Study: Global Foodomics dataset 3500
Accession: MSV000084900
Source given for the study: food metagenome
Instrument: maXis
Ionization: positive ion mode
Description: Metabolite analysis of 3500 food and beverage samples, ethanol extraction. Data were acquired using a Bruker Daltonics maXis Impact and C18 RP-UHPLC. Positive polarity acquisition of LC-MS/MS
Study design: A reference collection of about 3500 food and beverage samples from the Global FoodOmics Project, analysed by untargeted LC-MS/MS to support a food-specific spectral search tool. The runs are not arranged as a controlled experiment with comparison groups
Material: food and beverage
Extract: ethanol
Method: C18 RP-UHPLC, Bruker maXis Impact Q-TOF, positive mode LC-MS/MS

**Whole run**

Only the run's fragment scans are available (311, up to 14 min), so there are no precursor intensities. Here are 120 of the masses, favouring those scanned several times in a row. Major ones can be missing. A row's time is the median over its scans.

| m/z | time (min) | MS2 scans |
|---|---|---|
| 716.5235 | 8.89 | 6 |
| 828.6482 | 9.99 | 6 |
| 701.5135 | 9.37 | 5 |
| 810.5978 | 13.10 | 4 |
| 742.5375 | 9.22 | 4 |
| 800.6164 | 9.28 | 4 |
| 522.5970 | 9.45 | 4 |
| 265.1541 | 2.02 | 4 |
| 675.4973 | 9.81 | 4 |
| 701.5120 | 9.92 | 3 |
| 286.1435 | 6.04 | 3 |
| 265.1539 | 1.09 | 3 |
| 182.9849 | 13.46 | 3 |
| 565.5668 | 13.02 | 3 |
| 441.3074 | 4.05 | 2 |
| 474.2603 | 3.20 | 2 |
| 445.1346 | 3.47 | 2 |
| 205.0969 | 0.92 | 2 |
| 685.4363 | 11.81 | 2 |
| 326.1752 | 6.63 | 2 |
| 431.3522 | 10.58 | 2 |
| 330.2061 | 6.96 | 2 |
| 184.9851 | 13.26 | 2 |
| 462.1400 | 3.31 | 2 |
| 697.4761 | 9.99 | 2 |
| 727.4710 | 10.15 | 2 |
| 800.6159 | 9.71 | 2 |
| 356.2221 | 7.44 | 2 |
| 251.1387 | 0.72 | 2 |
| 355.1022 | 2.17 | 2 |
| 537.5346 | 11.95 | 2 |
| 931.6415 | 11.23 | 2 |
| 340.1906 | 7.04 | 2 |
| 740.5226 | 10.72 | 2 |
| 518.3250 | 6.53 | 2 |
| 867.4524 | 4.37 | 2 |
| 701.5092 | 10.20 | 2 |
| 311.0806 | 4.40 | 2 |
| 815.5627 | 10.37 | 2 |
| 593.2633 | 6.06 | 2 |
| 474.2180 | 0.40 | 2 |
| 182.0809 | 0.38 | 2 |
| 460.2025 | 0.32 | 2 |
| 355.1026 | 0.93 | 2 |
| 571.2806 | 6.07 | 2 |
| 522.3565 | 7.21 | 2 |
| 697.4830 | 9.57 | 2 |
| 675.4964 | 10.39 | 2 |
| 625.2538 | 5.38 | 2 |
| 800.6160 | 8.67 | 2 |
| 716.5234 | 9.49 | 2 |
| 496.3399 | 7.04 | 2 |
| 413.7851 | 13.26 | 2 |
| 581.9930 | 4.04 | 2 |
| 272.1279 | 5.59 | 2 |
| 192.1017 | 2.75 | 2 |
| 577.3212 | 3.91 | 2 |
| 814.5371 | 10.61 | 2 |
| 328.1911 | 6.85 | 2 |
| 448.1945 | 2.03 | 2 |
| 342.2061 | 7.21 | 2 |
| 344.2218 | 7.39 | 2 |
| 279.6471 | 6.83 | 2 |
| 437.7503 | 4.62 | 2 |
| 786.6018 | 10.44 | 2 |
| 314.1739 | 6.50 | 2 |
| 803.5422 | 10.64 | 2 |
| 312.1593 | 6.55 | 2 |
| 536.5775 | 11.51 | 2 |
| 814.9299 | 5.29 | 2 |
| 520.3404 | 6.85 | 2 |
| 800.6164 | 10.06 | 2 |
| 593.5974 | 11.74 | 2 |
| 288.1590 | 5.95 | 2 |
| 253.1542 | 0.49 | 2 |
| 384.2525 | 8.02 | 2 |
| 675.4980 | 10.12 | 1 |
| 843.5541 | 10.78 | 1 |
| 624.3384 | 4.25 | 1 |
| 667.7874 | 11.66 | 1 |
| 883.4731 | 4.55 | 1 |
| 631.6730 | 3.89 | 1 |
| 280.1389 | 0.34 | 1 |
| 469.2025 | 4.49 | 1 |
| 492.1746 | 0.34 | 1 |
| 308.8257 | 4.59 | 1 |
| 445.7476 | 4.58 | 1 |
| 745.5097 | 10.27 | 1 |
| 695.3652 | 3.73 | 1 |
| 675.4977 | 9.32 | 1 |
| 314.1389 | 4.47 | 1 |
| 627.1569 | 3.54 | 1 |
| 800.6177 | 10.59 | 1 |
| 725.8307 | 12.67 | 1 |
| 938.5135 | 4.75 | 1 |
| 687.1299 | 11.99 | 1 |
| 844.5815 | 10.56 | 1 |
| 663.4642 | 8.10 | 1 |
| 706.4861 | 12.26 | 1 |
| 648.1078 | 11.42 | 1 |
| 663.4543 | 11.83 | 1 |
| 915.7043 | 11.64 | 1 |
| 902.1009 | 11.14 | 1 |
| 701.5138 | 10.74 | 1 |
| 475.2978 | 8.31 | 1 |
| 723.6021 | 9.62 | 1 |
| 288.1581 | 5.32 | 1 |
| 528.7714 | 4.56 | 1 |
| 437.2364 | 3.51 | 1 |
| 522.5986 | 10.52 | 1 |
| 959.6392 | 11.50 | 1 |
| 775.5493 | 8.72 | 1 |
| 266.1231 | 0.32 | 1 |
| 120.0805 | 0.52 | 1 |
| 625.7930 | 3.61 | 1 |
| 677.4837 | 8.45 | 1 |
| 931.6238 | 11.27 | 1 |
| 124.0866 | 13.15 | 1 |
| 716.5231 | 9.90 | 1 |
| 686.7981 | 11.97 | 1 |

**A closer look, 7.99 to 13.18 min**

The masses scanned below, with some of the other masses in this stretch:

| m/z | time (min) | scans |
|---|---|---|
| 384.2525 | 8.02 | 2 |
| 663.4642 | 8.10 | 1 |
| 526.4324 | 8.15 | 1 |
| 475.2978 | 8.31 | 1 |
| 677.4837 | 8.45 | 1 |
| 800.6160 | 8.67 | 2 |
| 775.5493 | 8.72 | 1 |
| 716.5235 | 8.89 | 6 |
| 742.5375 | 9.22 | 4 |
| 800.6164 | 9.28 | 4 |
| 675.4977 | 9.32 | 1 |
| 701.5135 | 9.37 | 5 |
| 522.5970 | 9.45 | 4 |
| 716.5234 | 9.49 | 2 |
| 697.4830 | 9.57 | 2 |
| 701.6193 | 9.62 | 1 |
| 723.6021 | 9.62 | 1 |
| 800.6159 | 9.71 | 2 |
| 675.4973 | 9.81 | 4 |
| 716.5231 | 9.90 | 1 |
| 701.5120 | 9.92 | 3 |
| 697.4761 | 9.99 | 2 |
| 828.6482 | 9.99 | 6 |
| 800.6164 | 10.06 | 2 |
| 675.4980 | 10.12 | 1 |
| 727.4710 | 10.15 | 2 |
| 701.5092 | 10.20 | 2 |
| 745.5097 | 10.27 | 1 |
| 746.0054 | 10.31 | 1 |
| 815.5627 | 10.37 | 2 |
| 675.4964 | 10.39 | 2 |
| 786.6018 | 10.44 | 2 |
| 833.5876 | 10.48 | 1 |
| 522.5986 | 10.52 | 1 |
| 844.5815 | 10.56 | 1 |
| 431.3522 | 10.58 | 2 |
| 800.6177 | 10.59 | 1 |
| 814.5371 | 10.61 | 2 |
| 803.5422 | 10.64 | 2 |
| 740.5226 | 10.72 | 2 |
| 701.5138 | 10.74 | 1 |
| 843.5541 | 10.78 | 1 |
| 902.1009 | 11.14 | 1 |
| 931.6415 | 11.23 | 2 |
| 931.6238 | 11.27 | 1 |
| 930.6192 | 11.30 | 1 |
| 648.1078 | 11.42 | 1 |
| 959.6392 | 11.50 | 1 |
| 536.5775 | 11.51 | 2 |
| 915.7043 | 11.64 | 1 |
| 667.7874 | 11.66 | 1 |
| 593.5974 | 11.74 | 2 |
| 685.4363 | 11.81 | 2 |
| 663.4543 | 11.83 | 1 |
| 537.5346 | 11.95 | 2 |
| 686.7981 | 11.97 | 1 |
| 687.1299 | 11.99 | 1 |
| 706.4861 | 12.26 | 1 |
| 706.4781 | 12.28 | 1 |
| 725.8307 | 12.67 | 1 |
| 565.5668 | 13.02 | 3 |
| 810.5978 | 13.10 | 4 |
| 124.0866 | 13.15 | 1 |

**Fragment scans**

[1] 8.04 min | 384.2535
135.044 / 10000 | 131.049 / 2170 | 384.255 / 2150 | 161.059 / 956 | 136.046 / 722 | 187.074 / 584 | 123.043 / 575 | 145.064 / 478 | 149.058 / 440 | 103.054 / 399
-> Putatively guineensine (C24H33NO3, [M+H]+): c12cc(C=CCCCCCCC=CC=CC(=O)NCC(C)C)ccc1OCO2 The spectrum does not place double bonds or branches.
Assigned peaks:
384.255: C24H34NO3+ precursor
187.074: C12H11O2+
161.059: C10H9O2+
145.064: C10H9O+
135.044: C8H7O2+
131.049: C9H7O+
123.043: C7H7O2+
103.054: C8H7+

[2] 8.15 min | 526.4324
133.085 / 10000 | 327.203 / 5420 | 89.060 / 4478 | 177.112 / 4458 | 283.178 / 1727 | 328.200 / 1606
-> C27H60NO8+; most likely C27H56O8 as [M+NH4]+. No structure assigned. (p = 0.97).
Chance of each structure for C27H56O8 [M+NH4]+:
CCCCCCCCCCCCCOCCOCCOCCOCCOCCOCCOCCO: 0.19
CCCCCCCCCCCC(C)OCCOCCOCCOCCOCCOCCOCCO (in silico): 0.10
other: 0.71

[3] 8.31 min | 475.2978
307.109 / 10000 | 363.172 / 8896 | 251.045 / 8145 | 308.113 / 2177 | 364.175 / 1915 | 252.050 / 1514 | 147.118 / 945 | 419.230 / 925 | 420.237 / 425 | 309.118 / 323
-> C28H44O4P+; most likely C28H43O4P as [M+H]+. No structure assigned. (p = 0.90).
Assigned peaks:
363.172: C20H28O4P+
307.109: C16H20O4P+
251.045: C12H12O4P+
147.118: C11H15+

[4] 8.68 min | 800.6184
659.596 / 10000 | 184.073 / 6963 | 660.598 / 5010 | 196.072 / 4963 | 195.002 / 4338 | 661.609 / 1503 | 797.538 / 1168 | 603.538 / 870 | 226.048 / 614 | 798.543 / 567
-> The ion is C45H87NO8P+. (p = 1.00).
Assigned peaks:
661.609: C43H81O4+
659.596: C43H79O4+
196.072: C6H15NO4P+
184.073: C5H15NO4P+

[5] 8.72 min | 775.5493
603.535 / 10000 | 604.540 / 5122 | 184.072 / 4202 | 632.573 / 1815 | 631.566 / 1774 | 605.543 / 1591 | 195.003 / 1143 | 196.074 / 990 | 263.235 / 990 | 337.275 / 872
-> No confident match or formula.

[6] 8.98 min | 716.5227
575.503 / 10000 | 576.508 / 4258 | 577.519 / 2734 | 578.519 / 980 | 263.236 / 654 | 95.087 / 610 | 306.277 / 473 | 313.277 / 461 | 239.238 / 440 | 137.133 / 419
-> Level 3: PE 34:2 | C39H74NO8P | [M+H]+.
Assigned peaks:
577.519: C37H69O4+
575.503: C37H67O4+
306.277: C20H36NO+
263.236: C18H31O+
239.238: C16H31O+
137.133: C10H17+

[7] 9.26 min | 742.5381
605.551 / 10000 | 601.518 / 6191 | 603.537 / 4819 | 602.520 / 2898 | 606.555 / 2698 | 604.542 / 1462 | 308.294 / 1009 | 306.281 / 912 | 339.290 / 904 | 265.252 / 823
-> Lipid: PE 36:3 (C41H76NO8P, [M+H]+). Only the total of carbons and double bonds is known.
Assigned peaks:
605.551: C39H73O4+
603.537: C39H71O4+
601.518: C39H69O4+
339.290: C21H39O3+
308.294: C20H38NO+
265.252: C18H33O+

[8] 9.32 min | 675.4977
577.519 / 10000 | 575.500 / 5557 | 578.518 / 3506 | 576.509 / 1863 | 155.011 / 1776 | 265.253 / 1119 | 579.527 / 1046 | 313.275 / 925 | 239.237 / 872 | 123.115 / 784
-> C37H72O8P+; most likely C37H71O8P as [M+H]+. No structure assigned. (p = 0.99). Class: Glycerophospholipids.
Assigned peaks:
577.519: C37H69O4+
576.509: C37H68O4+•
575.500: C37H67O4+
313.275: C19H37O3+
265.253: C18H33O+
239.237: C16H31O+
155.011: C3H8O5P+

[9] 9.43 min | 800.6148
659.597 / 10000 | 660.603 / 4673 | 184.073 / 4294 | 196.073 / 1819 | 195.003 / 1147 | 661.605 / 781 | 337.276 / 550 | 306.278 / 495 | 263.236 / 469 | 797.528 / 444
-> The ion is C45H87NO8P+. (p = 1.00). Class: Glycerophospholipids.
Assigned peaks:
659.597: C43H79O4+
306.278: C20H36NO+
263.236: C18H31O+
196.073: C6H15NO4P+
184.073: C5H15NO4P+

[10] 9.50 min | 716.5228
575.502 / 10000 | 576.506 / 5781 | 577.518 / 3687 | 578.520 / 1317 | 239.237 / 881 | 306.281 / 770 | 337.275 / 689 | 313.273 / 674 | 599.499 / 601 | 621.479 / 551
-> Lipid: PE 34:2 (C39H74NO8P, [M+H]+).
Assigned peaks:
577.518: C37H69O4+
575.502: C37H67O4+
337.275: C21H37O3+
313.273: C19H37O3+
239.237: C16H31O+

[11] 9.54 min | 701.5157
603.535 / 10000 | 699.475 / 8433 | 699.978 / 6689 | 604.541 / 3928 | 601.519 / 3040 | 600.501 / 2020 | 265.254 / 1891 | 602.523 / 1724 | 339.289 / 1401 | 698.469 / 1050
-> C39H74O8P+; most likely C39H73O8P as [M+H]+. No structure assigned. (p = 0.90).
Assigned peaks:
604.541: C39H72O4+•
603.535: C39H71O4+
602.523: C39H70O4+•
601.519: C39H69O4+
339.289: C21H39O3+
265.254: C18H33O+

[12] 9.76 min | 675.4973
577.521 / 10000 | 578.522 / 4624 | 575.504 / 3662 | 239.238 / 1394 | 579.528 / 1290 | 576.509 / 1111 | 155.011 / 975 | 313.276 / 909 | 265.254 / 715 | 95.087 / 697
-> C37H72O8P+; most likely C37H71O8P as [M+H]+. No structure assigned. (p = 0.99).
Assigned peaks:
577.521: C37H69O4+
575.504: C37H67O4+
265.254: C18H33O+
239.238: C16H31O+
155.011: C3H8O5P+

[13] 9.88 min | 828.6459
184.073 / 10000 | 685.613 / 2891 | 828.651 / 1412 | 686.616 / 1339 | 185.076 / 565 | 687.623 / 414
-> The ion is C47H91NO8P+. (p = 0.94).
Assigned peaks:
828.651: C47H91NO8P+ precursor
685.613: C45H81O4+
184.073: C5H15NO4P+

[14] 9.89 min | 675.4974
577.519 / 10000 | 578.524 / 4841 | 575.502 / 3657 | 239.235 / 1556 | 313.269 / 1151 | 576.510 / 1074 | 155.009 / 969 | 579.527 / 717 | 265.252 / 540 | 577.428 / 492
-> C37H72O8P+; most likely C37H71O8P as [M+H]+. No structure assigned. (p = 0.99).
Assigned peaks:
577.519: C37H69O4+
576.510: C37H68O4+•
575.502: C37H67O4+
265.252: C18H33O+
239.235: C16H31O+

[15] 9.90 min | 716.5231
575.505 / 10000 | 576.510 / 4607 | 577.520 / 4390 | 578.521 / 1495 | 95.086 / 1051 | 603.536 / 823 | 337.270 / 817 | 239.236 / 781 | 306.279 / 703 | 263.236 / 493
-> Level 3: PE 34:2 | C39H74NO8P | [M+H]+.
Assigned peaks:
577.520: C37H69O4+
575.505: C37H67O4+
306.279: C20H36NO+
263.236: C18H31O+
239.236: C16H31O+
95.086: C7H11+

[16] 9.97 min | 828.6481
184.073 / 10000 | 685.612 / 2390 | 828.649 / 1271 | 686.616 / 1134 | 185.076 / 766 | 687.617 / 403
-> The ion is C47H91NO8P+. (p = 0.94).
Assigned peaks:
828.649: C47H91NO8P+ precursor
685.612: C45H81O4+
184.073: C5H15NO4P+

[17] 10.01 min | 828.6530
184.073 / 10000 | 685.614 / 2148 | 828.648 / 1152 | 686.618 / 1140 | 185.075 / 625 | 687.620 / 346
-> Ion formula probably C47H91NO8P+.
Assigned peaks:
828.648: C47H91NO8P+ precursor
686.618: C41H85NO4P+
685.614: C45H81O4+
184.073: C5H15NO4P+

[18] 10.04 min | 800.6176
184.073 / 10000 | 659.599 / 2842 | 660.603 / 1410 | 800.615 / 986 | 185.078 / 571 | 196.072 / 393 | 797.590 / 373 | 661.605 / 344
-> The ion is C45H87NO8P+. (p = 0.98).
Assigned peaks:
800.615: C45H87NO8P+ precursor
659.599: C43H79O4+
184.073: C5H15NO4P+

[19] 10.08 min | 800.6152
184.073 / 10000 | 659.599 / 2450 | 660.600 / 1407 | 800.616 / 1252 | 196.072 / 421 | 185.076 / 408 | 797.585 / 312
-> The ion is C45H87NO8P+. (p = 0.98).
Assigned peaks:
800.616: C45H87NO8P+ precursor
660.600: C39H83NO4P+
659.599: C43H79O4+
196.072: C6H15NO4P+
184.073: C5H15NO4P+

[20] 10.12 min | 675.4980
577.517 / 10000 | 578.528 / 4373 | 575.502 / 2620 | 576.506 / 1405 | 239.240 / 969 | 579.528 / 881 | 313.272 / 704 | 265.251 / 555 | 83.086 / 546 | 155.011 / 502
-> C37H72O8P+; most likely C37H71O8P as [M+H]+. No structure assigned. (p = 1.00).
Assigned peaks:
577.517: C37H69O4+
576.506: C37H68O4+•
575.502: C37H67O4+
313.272: C19H37O3+
265.251: C18H33O+
155.011: C3H8O5P+
83.086: C6H11+

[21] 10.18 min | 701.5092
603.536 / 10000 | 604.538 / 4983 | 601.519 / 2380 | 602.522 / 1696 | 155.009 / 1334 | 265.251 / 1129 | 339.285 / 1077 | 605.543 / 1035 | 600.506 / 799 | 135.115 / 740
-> C39H74O8P+; most likely C39H73O8P as [M+H]+. No structure assigned. (p = 0.99).
Assigned peaks:
603.536: C39H71O4+
602.522: C39H70O4+•
601.519: C39H69O4+
265.251: C18H33O+
155.009: C3H8O5P+

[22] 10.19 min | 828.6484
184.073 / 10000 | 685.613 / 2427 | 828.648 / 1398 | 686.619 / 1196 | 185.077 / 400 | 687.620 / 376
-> The ion is C47H91NO8P+. (p = 0.94). Class: Glycerophospholipids.
Assigned peaks:
828.648: C47H91NO8P+ precursor
685.613: C45H81O4+
184.073: C5H15NO4P+

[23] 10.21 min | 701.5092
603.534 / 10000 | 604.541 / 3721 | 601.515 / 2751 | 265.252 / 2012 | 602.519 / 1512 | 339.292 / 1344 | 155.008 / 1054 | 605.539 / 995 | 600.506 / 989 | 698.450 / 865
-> C39H74O8P+; most likely C39H73O8P as [M+H]+. No structure assigned. (p = 0.98). Class: Glycerophospholipids.
Assigned peaks:
604.541: C39H72O4+•
603.534: C39H71O4+
601.515: C39H69O4+
265.252: C18H33O+

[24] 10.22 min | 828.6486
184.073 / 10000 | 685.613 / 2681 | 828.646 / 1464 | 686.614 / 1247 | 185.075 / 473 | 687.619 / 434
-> The ion is C47H91NO8P+. (p = 0.94). Class: Glycerophospholipids.
Assigned peaks:
828.646: C47H91NO8P+ precursor
685.613: C45H81O4+
184.073: C5H15NO4P+

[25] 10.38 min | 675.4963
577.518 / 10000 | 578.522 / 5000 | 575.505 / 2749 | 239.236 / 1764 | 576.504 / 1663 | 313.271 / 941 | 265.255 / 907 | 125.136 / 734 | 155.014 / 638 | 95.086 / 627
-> C37H72O8P+; most likely C37H71O8P as [M+H]+. No structure assigned. (p = 0.99).
Assigned peaks:
577.518: C37H69O4+
575.505: C37H67O4+
239.236: C16H31O+
95.086: C7H11+

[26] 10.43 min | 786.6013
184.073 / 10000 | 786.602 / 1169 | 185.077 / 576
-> phosphatidylcholine; PC 36:2; C44H84NO8P; [M+H]+. Only the total of carbons and double bonds is known.
Assigned peaks:
786.602: C44H85NO8P+ precursor
184.073: C5H15NO4P+

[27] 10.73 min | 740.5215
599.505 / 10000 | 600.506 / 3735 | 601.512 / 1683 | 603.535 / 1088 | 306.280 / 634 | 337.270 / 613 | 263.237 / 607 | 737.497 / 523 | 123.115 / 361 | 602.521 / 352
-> Fragments are those of a phosphatidylethanolamine. Mass fits PE 36:4, C41H74NO8P, as [M+H]+. Only the total of carbons and double bonds is known.
Assigned peaks:
603.535: C39H71O4+
599.505: C39H67O4+
306.280: C20H36NO+
263.237: C18H31O+

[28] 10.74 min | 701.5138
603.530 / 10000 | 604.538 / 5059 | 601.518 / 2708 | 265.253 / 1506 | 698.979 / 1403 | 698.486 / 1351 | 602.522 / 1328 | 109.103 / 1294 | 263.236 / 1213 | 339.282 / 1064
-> C39H74O8P+; most likely C39H73O8P as [M+H]+. No structure assigned. (p = 0.96).
Assigned peaks:
604.538: C39H72O4+•
603.530: C39H71O4+
601.518: C39H69O4+
265.253: C18H33O+
263.236: C18H31O+

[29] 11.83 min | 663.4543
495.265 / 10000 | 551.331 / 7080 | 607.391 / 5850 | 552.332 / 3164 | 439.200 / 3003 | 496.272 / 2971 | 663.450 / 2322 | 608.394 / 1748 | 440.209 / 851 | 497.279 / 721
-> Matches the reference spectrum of Tris(2,4-di-tert-butylphenyl)phosphate. Formula C42H63O4P, ion [M+H]+, structure CC(C)(C)c1ccc(OP(=O)(Oc2ccc(C(C)(C)C)cc2C(C)(C)C)Oc2ccc(C(C)(C)C)cc2C(C)(C)C)c(C(C)(C)C)c1.
Assigned peaks:
663.450: C42H64O4P+ precursor
607.391: C38H56O4P+
551.331: C34H48O4P+
497.279: C30H42O4P+
496.272: C30H41O4P+•
495.265: C30H40O4P+
439.200: C26H32O4P+

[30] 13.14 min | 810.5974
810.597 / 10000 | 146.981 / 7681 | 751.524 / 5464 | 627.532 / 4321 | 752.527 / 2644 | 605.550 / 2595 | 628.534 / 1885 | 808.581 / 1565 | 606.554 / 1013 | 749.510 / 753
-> Ion formula probably C46H85NO8P+. A better scan would help confirm this. (p = 0.76).
Assigned peaks:
810.597: C46H85NO8P+ precursor
751.524: C43H76O8P+
627.532: C41H71O4+
605.550: C39H73O4+

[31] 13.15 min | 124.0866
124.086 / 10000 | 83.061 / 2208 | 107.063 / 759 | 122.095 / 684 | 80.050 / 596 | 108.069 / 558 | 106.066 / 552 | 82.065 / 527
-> The ion is C6H10N3+. (p = 1.00).
Assigned peaks:
124.086: C6H10N3+ precursor
108.069: C6H8N2+•
83.061: C4H7N2+
82.065: C5H8N+
80.050: C5H6N+

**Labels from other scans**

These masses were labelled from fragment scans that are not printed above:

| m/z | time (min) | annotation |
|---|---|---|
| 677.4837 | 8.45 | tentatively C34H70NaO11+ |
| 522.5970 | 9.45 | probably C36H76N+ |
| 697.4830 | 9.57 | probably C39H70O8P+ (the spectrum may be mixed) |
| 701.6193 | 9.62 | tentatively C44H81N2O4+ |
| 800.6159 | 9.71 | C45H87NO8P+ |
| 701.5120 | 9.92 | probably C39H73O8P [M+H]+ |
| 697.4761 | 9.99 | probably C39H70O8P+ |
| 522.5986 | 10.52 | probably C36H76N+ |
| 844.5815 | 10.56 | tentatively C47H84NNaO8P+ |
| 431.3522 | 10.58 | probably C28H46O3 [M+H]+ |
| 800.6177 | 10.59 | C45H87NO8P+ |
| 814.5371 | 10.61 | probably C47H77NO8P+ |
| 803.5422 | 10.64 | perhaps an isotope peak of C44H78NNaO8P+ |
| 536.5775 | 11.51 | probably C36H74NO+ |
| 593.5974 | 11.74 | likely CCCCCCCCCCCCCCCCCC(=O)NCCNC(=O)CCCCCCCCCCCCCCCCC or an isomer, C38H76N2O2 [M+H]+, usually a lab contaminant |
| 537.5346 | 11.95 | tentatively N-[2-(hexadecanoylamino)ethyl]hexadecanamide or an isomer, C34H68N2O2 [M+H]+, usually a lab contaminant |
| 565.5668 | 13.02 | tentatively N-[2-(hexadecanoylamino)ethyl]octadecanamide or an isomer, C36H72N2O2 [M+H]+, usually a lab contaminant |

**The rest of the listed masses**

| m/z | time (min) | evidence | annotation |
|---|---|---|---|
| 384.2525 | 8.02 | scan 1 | putatively guineensine or an isomer, C24H33NO3 [M+H]+ |
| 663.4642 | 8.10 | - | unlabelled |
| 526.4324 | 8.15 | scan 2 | probably C27H56O8 [M+NH4]+ |
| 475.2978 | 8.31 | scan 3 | probably C28H43O4P [M+H]+ |
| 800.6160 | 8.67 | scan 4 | C45H87NO8P+ |
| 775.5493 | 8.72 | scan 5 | unlabelled |
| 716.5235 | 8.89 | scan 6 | PE 34:2, C39H74NO8P [M+H]+ |
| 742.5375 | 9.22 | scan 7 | PE 36:3, C41H76NO8P [M+H]+ |
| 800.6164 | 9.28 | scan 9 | C45H87NO8P+ |
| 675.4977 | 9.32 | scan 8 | probably C37H71O8P [M+H]+ |
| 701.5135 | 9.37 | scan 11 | probably C39H73O8P [M+H]+ |
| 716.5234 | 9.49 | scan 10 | PE 34:2, C39H74NO8P [M+H]+ |
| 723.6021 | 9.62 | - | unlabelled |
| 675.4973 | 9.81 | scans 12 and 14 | probably C37H71O8P [M+H]+ |
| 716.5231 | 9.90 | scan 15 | PE 34:2, C39H74NO8P [M+H]+ |
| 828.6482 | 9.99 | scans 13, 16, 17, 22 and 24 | C47H91NO8P+ |
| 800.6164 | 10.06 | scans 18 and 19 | C45H87NO8P+ |
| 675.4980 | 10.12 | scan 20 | probably C37H71O8P [M+H]+ |
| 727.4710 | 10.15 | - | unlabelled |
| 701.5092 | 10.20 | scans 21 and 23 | probably C39H73O8P [M+H]+ |
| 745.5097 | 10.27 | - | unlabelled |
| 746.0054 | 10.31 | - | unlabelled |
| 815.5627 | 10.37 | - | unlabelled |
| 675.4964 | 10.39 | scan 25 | probably C37H71O8P [M+H]+ |
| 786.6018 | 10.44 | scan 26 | PC 36:2, C44H84NO8P [M+H]+ |
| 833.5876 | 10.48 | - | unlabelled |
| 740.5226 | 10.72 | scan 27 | PE 36:4, C41H74NO8P [M+H]+ |
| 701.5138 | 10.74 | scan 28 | probably C39H73O8P [M+H]+ |
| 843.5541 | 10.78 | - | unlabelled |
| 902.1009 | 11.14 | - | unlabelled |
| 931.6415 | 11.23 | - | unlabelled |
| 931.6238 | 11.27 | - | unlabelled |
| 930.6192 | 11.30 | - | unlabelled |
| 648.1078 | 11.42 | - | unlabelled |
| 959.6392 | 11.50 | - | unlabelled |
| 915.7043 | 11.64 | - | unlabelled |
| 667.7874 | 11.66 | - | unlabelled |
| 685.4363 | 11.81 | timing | probably [M+Na]+ of the molecule that gives 663.4543 (putatively Tris(2,4-di-tert-butylphenyl)phosphate), usually a lab contaminant |
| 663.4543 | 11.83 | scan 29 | putatively Tris(2,4-di-tert-butylphenyl)phosphate, C42H63O4P [M+H]+, usually a lab contaminant |
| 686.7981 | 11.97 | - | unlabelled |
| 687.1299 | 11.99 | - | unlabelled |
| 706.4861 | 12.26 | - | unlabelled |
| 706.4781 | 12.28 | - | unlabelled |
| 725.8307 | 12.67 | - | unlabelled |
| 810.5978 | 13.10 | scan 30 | tentatively C46H85NO8P+ |
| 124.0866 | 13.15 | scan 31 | C6H10N3+ |

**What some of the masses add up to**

- At 11.83 min, 2 masses probably come from one molecule, putatively Tris(2,4-di-tert-butylphenyl)phosphate (C42H63O4P), usually a lab contaminant: 663.4543 [M+H]+ and 685.4363 [M+Na]+.